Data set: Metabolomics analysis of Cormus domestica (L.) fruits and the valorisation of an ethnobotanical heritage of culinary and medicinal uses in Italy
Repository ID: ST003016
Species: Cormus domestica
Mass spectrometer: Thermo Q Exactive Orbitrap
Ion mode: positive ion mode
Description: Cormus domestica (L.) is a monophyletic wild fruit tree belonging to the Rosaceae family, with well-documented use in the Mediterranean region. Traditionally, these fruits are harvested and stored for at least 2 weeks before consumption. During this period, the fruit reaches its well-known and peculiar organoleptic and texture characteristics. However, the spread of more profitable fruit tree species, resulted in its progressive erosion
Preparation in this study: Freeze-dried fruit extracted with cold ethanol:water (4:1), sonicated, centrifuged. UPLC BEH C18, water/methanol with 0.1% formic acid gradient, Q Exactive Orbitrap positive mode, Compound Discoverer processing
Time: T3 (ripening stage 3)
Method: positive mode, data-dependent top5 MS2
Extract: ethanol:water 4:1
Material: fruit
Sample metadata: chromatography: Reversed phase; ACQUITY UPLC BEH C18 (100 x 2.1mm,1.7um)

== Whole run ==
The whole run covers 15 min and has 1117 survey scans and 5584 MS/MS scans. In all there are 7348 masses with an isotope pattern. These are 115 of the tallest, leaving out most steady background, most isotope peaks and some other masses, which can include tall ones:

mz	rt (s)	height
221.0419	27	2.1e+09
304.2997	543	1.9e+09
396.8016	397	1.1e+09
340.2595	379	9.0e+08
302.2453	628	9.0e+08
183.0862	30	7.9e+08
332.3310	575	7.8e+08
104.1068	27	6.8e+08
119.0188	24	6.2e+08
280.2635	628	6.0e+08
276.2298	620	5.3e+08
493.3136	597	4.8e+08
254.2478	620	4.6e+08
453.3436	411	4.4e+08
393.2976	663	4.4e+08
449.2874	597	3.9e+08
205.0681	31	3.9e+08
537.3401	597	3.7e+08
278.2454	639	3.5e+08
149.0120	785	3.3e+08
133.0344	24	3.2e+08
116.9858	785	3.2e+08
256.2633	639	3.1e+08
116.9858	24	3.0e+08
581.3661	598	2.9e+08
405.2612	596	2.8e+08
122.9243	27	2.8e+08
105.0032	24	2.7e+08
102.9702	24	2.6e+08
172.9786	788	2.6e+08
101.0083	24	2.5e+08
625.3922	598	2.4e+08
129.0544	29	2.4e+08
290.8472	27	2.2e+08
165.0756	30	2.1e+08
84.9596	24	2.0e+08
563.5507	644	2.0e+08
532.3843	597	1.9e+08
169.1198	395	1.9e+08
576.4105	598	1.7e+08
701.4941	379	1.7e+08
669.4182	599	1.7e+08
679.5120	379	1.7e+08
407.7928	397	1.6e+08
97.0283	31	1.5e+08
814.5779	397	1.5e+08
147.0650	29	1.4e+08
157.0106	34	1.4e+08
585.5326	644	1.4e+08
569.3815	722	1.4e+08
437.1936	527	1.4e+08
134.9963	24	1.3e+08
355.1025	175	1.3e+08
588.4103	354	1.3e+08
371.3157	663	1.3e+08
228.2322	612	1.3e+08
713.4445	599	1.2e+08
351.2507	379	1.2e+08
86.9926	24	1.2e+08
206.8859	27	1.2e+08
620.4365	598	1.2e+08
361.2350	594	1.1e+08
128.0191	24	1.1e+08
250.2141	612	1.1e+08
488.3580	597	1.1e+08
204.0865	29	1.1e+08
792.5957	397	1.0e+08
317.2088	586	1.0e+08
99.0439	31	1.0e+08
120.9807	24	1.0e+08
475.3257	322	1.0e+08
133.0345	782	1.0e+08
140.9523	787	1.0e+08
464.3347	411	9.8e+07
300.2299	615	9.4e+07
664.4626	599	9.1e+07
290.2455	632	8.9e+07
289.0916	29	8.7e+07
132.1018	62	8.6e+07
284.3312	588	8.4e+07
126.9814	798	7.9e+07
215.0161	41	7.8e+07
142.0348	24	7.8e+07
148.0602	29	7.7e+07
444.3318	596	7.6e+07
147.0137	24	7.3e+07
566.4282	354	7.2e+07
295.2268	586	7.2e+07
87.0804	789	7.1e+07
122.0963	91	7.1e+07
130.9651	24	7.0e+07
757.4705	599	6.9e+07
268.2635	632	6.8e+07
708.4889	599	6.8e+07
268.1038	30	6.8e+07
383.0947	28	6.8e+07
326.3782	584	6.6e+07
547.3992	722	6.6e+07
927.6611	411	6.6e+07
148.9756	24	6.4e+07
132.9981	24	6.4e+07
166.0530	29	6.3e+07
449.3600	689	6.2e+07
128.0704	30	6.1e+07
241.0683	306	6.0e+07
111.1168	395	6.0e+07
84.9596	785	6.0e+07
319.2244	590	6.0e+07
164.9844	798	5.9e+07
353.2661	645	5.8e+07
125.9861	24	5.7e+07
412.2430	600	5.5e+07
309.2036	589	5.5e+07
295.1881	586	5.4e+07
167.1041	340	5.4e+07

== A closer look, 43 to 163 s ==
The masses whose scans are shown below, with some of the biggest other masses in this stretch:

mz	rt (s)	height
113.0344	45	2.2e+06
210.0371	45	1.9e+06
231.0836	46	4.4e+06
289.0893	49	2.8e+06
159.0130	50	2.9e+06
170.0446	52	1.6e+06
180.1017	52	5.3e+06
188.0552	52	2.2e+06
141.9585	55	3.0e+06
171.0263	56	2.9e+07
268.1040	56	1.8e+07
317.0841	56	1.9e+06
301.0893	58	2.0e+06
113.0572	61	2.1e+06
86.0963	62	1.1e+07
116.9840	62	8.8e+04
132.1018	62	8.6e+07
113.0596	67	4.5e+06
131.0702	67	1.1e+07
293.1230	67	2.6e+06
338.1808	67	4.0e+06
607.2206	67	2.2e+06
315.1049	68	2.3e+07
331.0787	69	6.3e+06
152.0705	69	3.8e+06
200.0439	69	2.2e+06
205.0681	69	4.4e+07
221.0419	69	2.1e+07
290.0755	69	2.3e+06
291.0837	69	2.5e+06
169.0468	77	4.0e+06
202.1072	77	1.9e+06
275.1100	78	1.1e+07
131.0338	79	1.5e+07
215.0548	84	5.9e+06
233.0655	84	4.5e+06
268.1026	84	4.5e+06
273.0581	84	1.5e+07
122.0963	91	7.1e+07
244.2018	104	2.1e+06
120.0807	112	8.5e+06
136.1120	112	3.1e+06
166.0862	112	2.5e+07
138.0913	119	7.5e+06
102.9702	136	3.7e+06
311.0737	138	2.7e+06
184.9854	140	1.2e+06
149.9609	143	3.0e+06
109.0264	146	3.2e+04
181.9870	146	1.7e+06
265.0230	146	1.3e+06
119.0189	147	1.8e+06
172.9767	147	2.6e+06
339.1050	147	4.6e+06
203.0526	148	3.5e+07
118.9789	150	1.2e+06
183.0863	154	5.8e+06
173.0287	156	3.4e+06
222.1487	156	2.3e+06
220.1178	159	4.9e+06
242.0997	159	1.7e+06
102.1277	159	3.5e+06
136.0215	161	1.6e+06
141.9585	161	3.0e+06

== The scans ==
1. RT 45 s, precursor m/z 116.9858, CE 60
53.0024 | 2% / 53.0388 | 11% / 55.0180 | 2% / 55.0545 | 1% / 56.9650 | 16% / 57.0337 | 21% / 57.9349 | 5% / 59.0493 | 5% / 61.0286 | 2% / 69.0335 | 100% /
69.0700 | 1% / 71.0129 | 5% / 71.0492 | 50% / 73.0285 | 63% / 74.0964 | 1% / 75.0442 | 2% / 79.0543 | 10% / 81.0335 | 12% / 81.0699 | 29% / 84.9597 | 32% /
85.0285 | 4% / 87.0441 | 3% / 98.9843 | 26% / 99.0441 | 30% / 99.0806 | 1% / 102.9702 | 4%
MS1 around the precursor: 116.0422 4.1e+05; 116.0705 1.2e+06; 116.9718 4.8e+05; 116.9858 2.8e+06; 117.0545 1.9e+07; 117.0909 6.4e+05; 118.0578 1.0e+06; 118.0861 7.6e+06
Likely inorganic or metal-containing ion. A better scan would help confirm this. (p = 0.78) The spectrum may be mixed.

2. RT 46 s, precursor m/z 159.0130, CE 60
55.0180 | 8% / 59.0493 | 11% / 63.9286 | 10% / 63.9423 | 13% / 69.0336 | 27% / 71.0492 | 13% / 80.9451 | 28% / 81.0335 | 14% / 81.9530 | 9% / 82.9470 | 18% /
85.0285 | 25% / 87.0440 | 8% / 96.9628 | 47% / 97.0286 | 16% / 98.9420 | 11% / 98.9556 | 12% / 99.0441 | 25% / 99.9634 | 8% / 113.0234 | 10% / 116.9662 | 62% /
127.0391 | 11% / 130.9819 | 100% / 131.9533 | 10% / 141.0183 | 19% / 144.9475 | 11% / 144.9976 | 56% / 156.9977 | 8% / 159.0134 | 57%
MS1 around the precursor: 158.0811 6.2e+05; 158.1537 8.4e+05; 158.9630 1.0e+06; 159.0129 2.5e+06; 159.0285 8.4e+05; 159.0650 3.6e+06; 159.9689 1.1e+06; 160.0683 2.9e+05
Likely inorganic or metal-containing ion. (p = 0.80) The spectrum may be mixed.

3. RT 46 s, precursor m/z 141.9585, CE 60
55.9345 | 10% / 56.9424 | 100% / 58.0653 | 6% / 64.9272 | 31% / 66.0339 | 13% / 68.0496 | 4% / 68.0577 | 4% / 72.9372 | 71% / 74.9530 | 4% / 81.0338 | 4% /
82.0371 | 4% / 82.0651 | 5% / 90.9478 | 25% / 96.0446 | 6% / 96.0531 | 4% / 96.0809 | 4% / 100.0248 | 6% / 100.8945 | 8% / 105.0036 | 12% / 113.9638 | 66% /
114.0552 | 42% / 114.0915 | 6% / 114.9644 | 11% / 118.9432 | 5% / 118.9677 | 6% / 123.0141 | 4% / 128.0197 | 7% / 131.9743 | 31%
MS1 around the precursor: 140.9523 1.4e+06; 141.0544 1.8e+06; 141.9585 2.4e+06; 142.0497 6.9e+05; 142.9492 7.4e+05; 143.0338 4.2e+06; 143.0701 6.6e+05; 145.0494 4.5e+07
Likely inorganic or metal-containing ion. (p = 0.80)

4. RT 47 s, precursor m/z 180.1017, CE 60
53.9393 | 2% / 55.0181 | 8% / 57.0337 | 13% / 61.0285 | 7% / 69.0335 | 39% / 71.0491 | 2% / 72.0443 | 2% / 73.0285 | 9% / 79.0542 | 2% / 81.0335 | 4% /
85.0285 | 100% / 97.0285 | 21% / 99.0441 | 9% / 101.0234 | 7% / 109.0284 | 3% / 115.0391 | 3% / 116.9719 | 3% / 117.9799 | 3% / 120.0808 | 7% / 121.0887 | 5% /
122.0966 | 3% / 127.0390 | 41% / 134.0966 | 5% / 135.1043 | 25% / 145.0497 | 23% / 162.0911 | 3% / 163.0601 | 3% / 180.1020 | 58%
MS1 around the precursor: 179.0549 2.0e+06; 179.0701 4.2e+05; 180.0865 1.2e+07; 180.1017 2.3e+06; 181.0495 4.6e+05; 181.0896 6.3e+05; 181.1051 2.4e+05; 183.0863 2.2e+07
Fragments with one fitting formula: 134.0966 C9H12N+, 120.0808 C8H10N+, 99.0441 C5H7O2+, 97.0285 C5H5O2+, 85.0285 C4H5O2+, 73.0285 C3H5O2+, 69.0335 C4H5O+, 61.0285 C2H5O2+, 57.0337 C3H5O+, 55.0181 C3H3O+. The spectrum may be mixed.

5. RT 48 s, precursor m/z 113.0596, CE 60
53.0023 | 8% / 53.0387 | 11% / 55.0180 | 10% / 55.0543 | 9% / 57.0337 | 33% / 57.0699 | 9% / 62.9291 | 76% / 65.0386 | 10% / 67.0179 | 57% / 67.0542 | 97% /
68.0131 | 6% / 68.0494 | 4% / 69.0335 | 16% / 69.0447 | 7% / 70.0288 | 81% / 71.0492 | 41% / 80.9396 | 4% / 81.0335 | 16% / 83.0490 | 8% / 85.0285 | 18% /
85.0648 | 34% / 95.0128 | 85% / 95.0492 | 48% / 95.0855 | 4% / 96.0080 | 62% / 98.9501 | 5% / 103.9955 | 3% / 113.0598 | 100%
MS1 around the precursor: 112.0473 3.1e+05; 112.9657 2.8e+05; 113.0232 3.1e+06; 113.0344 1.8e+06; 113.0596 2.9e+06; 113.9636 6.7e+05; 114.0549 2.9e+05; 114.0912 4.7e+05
Likely formula C6H8O2 ([M+H]+, ion C6H9O2+). (p = 0.85) The spectrum may be mixed.
Peak assignments: 53.0023: C3HO+ (C3H8O lost); 53.0387: C4H5+ (C2H4O2 lost); 55.0180: C3H3O+ (C3H6O lost); 55.0543: C4H7+ (C2H2O2 lost); 57.0337: C3H5O+ (C3H4O lost); 57.0699: C4H9+ (C2O2 lost); 65.0386: C5H5+ (CH4O2 lost); 67.0179: C4H3O+ (C2H6O lost); 67.0542: C5H7+ (CH2O2 lost); 69.0335: C4H5O+ (C2H4O lost); 71.0492: C4H7O+ (C2H2O lost); 81.0335: C5H5O+ (CH4O lost); 83.0490: C5H7O+ (CH2O lost); 85.0285: C4H5O2+ (C2H4 lost); 85.0648: C5H9O+ (CO lost); 95.0492: C6H7O+ (H2O lost); 113.0598: C6H9O2+ (precursor)

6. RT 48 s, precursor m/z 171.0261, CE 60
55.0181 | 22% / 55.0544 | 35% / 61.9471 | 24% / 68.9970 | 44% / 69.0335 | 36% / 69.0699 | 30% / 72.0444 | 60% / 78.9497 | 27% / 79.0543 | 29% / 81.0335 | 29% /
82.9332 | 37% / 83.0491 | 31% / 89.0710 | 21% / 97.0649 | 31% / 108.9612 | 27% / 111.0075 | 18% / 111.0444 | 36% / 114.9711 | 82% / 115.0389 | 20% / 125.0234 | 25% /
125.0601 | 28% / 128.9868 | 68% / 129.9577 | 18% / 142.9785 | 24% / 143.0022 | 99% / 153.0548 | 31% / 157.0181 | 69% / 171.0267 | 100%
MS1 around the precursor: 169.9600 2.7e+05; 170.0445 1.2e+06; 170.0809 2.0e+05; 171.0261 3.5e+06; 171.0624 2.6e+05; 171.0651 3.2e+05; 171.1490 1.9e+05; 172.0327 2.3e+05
Tentative composition C5H8NaO5+. Much of the strong signal is not assigned to this ion.

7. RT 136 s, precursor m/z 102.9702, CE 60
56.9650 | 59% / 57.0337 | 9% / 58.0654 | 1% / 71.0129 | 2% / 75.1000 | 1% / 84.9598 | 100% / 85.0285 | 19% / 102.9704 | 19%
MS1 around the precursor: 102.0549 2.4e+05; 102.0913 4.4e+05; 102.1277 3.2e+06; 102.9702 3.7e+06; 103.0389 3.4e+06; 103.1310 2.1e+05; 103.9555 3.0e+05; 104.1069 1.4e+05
Likely inorganic or metal-containing ion. (p = 0.80) The spectrum may be mixed.

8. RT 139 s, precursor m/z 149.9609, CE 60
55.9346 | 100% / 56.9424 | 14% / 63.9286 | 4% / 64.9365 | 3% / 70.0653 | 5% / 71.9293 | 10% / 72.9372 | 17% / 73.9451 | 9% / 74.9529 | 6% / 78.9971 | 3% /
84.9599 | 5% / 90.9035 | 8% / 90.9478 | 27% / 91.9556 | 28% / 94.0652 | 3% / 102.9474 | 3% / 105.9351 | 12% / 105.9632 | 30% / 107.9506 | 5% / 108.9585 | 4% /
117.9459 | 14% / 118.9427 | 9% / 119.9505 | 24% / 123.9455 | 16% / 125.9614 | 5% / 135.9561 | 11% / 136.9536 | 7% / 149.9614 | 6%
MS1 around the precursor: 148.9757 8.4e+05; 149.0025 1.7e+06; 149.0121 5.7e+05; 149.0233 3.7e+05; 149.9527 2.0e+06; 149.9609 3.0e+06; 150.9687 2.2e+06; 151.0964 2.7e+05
Likely inorganic or metal-containing ion. (p = 0.80)

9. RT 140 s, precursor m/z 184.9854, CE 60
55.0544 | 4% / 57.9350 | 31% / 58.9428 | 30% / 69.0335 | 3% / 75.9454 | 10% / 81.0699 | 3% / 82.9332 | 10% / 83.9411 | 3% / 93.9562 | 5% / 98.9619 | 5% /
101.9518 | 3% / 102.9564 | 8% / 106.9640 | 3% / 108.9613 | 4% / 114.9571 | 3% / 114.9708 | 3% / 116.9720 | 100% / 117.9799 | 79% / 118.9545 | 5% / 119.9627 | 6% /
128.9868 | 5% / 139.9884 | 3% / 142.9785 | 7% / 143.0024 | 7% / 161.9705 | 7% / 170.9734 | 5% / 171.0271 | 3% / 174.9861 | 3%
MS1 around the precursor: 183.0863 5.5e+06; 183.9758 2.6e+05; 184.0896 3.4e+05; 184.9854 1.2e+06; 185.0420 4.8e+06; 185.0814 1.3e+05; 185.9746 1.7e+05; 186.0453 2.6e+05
Likely inorganic or metal-containing ion. (p = 0.65) The spectrum may be mixed.

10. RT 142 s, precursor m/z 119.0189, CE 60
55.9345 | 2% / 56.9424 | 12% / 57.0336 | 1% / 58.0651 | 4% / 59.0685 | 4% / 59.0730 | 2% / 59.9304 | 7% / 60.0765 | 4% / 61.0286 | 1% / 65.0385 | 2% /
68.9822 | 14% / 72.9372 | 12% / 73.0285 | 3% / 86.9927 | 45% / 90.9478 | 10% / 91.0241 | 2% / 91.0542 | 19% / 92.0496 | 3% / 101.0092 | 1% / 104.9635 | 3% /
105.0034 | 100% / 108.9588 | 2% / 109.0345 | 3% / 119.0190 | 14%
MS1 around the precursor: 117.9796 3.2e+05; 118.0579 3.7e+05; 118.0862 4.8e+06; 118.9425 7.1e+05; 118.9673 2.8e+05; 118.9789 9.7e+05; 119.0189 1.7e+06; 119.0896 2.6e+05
Probably not a sample metabolite as such: magnesium adduct ion, MgC2H7O4+. (p = 0.82) The spectrum may be mixed.

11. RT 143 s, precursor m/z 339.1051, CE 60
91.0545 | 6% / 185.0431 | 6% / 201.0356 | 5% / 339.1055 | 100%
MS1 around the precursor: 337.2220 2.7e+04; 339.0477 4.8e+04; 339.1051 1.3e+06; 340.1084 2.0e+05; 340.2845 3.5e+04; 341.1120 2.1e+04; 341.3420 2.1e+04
The ion is C14H20NaO8+. (p = 0.92).
Peak assignments: 91.0545: C7H7+; 185.0431: C6H10NaO5+; 339.1055: C14H20NaO8+ (precursor)
Ranked candidates for C14H20O8 [M+Na]+: 25% 3,4-Dimethoxyphenyl beta-D-glucoside, COc1ccc(OC2OC(CO)C(O)C(O)C2O)cc1OC; 6% vanillyl beta-glucopyranoside, COc1cc(COC2OC(CO)C(O)C(O)C2O)ccc1O; 4% COc1cc(OC2OC(CO)C(O)C(O)C2O)cc(O)c1C; 65% none of these

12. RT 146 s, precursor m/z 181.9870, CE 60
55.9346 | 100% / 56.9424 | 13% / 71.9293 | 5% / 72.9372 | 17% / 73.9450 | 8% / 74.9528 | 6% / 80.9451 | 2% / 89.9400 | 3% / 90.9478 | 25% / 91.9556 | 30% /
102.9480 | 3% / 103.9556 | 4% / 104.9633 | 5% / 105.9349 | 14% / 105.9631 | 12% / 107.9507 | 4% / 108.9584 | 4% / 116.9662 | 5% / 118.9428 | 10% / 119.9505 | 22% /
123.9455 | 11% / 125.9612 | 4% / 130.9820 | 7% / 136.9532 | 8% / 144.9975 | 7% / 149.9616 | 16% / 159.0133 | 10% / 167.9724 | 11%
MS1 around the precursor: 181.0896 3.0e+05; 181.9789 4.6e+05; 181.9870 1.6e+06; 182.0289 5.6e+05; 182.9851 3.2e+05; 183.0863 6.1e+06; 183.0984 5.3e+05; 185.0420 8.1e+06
Likely inorganic or metal-containing ion. (p = 0.80)

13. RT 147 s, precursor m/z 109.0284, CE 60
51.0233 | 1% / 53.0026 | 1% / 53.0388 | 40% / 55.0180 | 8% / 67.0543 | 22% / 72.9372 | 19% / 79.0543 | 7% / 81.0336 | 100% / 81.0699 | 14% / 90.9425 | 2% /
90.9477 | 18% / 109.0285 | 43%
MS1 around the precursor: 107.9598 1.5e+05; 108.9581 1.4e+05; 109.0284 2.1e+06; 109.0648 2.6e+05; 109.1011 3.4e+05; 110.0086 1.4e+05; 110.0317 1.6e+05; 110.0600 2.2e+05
The ion is C6H5O2+. (p = 1.00).
Peak assignments: 53.0388: C4H5+ (C2O2 lost); 55.0180: C3H3O+ (C3H2O lost); 81.0336: C5H5O+ (CO lost); 109.0285: C6H5O2+ (precursor)
Ranked candidates: 9% 5-Hydroxymethyl-2-furancarboxaldehyde, O=Cc1ccc(CO)o1 as [M+H-H2O]+; 4% pyrylium-3-carbaldehyde, O=Cc1ccc[o+]c1 as [M]+; 4% 1,4-benzoquinone, O=C1C=CC(=O)C=C1 as [M+H]+; 4% 4-oxohexa-2,5-dienoic acid, C=CC(=O)C=CC(=O)O as [M+H-H2O]+; 79% none of these

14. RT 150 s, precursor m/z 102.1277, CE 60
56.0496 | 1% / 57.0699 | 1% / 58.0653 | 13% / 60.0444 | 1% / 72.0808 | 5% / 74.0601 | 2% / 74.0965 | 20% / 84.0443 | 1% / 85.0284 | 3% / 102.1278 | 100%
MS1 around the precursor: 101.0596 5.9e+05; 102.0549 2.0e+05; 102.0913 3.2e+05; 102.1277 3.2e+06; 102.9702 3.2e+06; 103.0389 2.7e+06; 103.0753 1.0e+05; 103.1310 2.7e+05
The ion is C6H16N+. (p = 1.00). Likely class: Organonitrogen compounds.
Peak assignments: 57.0699: C4H9+ (C2H7N lost); 58.0653: C3H8N+ (C3H8 lost); 72.0808: C4H10N+ (C2H6 lost); 74.0965: C4H12N+ (C2H4 lost); 102.1278: C6H16N+ (precursor)

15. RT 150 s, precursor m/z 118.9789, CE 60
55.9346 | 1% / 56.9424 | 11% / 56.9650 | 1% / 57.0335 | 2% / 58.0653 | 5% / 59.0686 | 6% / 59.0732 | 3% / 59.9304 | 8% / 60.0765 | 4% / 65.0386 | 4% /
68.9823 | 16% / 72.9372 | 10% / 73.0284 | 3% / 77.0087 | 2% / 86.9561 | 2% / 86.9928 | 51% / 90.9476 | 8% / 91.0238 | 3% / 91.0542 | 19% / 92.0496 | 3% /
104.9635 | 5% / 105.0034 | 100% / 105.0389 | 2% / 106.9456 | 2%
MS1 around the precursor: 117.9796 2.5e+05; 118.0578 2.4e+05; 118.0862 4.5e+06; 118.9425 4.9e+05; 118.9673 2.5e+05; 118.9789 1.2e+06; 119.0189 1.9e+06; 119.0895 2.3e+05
Unassigned. The spectrum may be mixed.

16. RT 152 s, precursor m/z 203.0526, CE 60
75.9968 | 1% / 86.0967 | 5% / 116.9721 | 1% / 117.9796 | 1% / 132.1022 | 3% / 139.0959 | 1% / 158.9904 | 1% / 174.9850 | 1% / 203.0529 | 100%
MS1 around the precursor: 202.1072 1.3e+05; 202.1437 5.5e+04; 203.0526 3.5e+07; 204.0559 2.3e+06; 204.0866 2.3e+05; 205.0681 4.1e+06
Unassigned.

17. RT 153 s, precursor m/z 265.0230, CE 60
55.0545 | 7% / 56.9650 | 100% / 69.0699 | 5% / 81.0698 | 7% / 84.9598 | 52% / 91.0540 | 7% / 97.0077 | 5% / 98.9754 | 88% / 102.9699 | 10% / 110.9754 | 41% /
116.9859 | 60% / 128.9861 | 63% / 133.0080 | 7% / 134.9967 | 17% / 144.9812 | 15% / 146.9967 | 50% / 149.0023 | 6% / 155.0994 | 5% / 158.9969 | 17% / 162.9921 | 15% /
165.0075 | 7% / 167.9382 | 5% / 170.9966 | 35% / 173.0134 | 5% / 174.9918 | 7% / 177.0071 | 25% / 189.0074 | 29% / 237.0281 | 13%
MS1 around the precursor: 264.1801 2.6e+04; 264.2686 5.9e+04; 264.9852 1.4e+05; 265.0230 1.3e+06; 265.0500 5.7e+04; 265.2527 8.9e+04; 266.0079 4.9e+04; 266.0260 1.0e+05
Probably not a sample metabolite as such: calcium adduct ion, CaC7H13O8+. (p = 0.84)

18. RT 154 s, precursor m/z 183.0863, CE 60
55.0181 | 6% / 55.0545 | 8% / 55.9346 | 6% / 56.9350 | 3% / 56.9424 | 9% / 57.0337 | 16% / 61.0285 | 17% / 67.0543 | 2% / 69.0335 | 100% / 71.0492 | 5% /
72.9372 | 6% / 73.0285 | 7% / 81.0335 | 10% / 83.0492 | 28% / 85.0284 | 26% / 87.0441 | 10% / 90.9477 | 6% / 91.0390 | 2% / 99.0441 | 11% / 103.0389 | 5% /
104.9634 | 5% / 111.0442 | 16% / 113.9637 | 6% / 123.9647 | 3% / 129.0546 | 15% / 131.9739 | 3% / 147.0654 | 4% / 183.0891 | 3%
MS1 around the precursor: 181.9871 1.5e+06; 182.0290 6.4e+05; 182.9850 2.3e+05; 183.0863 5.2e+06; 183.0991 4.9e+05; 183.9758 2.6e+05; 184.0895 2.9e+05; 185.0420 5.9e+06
Tentative: Mannitol (C6H14O6, [M+H]+), OCC(O)C(O)C(O)C(O)CO, or a close isomer. Belongs to Organooxygen compounds.
Peak assignments: 55.0181: C3H3O+; 55.0545: C4H7+; 57.0337: C3H5O+; 61.0285: C2H5O2+; 67.0543: C5H7+; 69.0335: C4H5O+; 71.0492: C4H7O+; 73.0285: C3H5O2+; 81.0335: C5H5O+; 83.0492: C5H7O+; 85.0284: C4H5O2+; 87.0441: C4H7O2+; 91.0390: C3H7O3+ (C3H8O3 lost); 99.0441: C5H7O2+; 103.0389: C4H7O3+; 111.0442: C6H7O2+; 129.0546: C6H9O3+ (3 H2O lost); 147.0654: C6H11O4+ (2 H2O lost)

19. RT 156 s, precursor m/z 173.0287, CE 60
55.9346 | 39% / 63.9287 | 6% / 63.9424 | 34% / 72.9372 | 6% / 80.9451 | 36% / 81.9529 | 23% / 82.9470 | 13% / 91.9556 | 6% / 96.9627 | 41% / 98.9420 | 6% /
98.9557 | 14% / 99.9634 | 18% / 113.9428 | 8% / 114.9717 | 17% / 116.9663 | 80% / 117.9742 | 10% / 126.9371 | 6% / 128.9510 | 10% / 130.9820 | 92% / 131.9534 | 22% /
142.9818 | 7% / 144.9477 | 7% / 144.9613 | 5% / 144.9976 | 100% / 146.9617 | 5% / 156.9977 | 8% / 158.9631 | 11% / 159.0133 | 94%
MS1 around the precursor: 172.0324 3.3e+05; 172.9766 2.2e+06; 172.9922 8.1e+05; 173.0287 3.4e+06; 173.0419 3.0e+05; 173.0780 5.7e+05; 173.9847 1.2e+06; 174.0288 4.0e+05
Likely inorganic or metal-containing ion. (p = 0.80) The spectrum may be mixed.

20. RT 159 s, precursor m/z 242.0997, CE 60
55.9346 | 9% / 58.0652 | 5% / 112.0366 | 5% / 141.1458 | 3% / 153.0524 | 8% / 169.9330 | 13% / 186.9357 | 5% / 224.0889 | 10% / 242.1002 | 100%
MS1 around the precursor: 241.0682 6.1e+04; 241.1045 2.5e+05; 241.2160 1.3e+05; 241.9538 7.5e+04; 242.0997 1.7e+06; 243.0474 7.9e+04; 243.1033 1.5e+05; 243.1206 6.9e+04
Tentatively pantothenic acid, CC(C)(CO)C(O)C(=O)NCCC(=O)O (C9H17NO5, [M+Na]+).

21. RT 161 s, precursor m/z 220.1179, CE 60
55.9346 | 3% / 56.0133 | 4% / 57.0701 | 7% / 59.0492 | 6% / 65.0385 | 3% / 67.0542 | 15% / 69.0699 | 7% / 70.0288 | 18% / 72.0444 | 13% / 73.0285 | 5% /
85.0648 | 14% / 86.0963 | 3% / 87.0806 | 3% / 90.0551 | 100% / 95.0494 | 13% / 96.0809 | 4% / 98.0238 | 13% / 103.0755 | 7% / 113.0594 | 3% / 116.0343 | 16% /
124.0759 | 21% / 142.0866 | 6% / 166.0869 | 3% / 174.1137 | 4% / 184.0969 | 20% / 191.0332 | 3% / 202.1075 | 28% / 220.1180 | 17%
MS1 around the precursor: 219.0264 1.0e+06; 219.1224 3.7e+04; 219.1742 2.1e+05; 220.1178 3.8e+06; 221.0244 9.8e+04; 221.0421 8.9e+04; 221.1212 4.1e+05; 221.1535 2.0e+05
Appears at about the same time as scan 20, and the two masses fit one molecule, C9H17NO5, as [M+Na]+ there and [M+H]+ here. pantothenic acid, C9H17NO5, [M+H]+, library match (level 2). SMILES CC(C)(CO)C(O)C(=O)NCCC(=O)O. (Organic oxygen compounds / Organooxygen compounds).
Peak assignments: 57.0701: C4H9+; 59.0492: C3H7O+; 67.0542: C5H7+; 69.0699: C5H9+; 70.0288: C3H4NO+; 72.0444: C3H6NO+; 73.0285: C3H5O2+; 85.0648: C5H9O+; 86.0963: C5H12N+; 87.0806: C5H11O+; 90.0551: C3H8NO2+; 95.0494: C6H7O+; 96.0809: C6H10N+; 98.0238: C4H4NO2+; 103.0755: C5H11O2+ (piece *C(O)C(C)(C)CO); 113.0594: C6H9O2+; 116.0343: C4H6NO3+ (piece *C(=O)NCCC(=O)O); 124.0759: C7H10NO+; 142.0866: C7H12NO2+ (C2H6O3 lost); 166.0869: C9H12NO2+ (3 H2O lost); 184.0969: C9H14NO3+ (2 H2O lost); 202.1075: C9H16NO4+ (H2O lost); 220.1180: C9H18NO5+ (precursor)

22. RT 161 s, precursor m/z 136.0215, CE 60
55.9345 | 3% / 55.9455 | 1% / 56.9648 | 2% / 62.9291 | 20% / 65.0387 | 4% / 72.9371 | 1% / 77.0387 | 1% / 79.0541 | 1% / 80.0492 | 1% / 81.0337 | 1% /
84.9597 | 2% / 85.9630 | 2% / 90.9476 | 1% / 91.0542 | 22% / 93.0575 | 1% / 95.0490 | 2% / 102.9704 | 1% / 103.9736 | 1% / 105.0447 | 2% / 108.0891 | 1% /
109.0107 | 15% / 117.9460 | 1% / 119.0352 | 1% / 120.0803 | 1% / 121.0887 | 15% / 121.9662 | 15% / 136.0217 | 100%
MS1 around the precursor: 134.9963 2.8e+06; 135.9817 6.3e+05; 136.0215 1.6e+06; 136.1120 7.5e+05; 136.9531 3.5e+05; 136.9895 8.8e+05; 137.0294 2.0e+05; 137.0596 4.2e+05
Tentative composition C7H6NS+. The spectrum may be mixed.

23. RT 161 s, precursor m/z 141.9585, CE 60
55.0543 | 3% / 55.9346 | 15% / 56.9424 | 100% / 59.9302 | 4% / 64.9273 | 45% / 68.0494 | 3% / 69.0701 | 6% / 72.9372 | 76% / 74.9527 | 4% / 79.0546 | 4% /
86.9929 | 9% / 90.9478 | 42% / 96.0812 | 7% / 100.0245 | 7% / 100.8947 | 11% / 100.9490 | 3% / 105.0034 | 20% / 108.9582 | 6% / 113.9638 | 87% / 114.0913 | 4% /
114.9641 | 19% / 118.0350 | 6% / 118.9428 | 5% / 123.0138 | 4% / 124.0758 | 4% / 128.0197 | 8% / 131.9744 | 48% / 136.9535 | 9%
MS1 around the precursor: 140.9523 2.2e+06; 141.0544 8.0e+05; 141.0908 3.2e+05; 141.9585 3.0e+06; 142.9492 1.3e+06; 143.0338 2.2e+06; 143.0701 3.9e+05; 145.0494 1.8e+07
Likely inorganic or metal-containing ion. (p = 0.80)

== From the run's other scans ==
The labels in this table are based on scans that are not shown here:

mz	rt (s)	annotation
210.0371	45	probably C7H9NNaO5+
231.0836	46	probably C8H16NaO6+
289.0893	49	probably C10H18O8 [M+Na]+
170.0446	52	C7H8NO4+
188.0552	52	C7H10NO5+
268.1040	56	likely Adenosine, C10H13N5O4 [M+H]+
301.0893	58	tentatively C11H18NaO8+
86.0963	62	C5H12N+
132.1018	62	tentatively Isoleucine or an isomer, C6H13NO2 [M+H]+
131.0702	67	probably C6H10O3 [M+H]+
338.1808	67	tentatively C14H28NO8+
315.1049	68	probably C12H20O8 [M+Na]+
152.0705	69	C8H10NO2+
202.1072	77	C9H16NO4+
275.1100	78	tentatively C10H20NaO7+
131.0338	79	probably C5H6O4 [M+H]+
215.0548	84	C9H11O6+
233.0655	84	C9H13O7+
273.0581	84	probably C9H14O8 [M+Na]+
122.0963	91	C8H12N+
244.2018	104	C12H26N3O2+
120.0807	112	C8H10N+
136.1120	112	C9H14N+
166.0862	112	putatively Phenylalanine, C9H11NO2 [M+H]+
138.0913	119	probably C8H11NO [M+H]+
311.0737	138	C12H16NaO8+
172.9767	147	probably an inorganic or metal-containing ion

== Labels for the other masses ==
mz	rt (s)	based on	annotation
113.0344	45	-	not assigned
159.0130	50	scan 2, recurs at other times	probably an inorganic or metal-containing ion (perhaps background, or a peak's tail)
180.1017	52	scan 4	not assigned
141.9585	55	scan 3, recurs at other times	probably an inorganic or metal-containing ion (perhaps background, or a peak's tail)
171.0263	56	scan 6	tentatively C5H8NaO5+ (the spectrum may be mixed)
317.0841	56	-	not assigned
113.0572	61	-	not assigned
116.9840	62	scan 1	probably an inorganic or metal-containing ion
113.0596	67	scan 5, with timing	probably [M+H-H2O]+ of the molecule that gives 131.0702 (C6H10O3)
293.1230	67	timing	probably [M+H]+ of the molecule that gives 315.1049 (C12H20O8)
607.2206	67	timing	probably [2M+Na]+ of the molecule that gives 315.1049 (C12H20O8)
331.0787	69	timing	probably [M+K]+ of the molecule that gives 315.1049 (C12H20O8)
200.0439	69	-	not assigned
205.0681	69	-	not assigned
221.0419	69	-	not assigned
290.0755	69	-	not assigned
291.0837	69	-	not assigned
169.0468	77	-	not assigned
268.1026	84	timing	probably [M+NH4]+ of the molecule that gives 273.0581 (C9H14O8)
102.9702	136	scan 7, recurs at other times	probably an inorganic or metal-containing ion (perhaps background, or a peak's tail)
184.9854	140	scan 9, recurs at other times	probably an inorganic or metal-containing ion (perhaps background, or a peak's tail)
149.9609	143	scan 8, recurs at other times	probably an inorganic or metal-containing ion (perhaps background, or a peak's tail)
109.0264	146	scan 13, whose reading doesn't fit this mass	not assigned
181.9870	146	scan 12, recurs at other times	probably an inorganic or metal-containing ion (perhaps background, or a peak's tail)
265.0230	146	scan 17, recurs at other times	probably a calcium adduct ion (perhaps background, or a peak's tail)
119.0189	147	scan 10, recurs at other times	probably a magnesium adduct ion (perhaps background, or a peak's tail)
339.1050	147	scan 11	C14H20NaO8+
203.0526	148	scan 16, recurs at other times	not assigned (perhaps background, or a peak's tail)
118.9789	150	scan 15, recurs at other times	not assigned (perhaps background, or a peak's tail)
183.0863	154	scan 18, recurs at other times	tentatively Mannitol or an isomer, C6H14O6 [M+H]+ (perhaps background, or a peak's tail)
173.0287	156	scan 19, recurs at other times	probably an inorganic or metal-containing ion (perhaps background, or a peak's tail)
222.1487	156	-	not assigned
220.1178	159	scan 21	putatively pantothenic acid, C9H17NO5 [M+H]+
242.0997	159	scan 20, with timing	probably [M+Na]+ of the molecule that gives 220.1178 (putatively pantothenic acid)
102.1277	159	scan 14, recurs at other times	C6H16N+ (perhaps background, or a peak's tail)
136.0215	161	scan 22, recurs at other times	tentatively C7H6NS+ (the spectrum may be mixed) (perhaps background, or a peak's tail)
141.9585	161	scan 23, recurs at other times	probably an inorganic or metal-containing ion (perhaps background, or a peak's tail)

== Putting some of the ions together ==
- At 67 s, 2 masses probably come from one molecule, C6H10O3: 131.0702 [M+H]+ and 113.0596 [M+H-H2O]+.
- At 68 s, 4 masses probably come from one molecule, C12H20O8: 315.1049 [M+Na]+, 293.1230 [M+H]+, 331.0787 [M+K]+ and 607.2206 [2M+Na]+.
- At 84 s, 2 masses probably come from one molecule, C9H14O8: 273.0581 [M+Na]+ and 268.1026 [M+NH4]+.
- At 159 s, 2 masses probably come from one molecule, putatively pantothenic acid (C9H17NO5): 220.1178 [M+H]+ and 242.0997 [M+Na]+.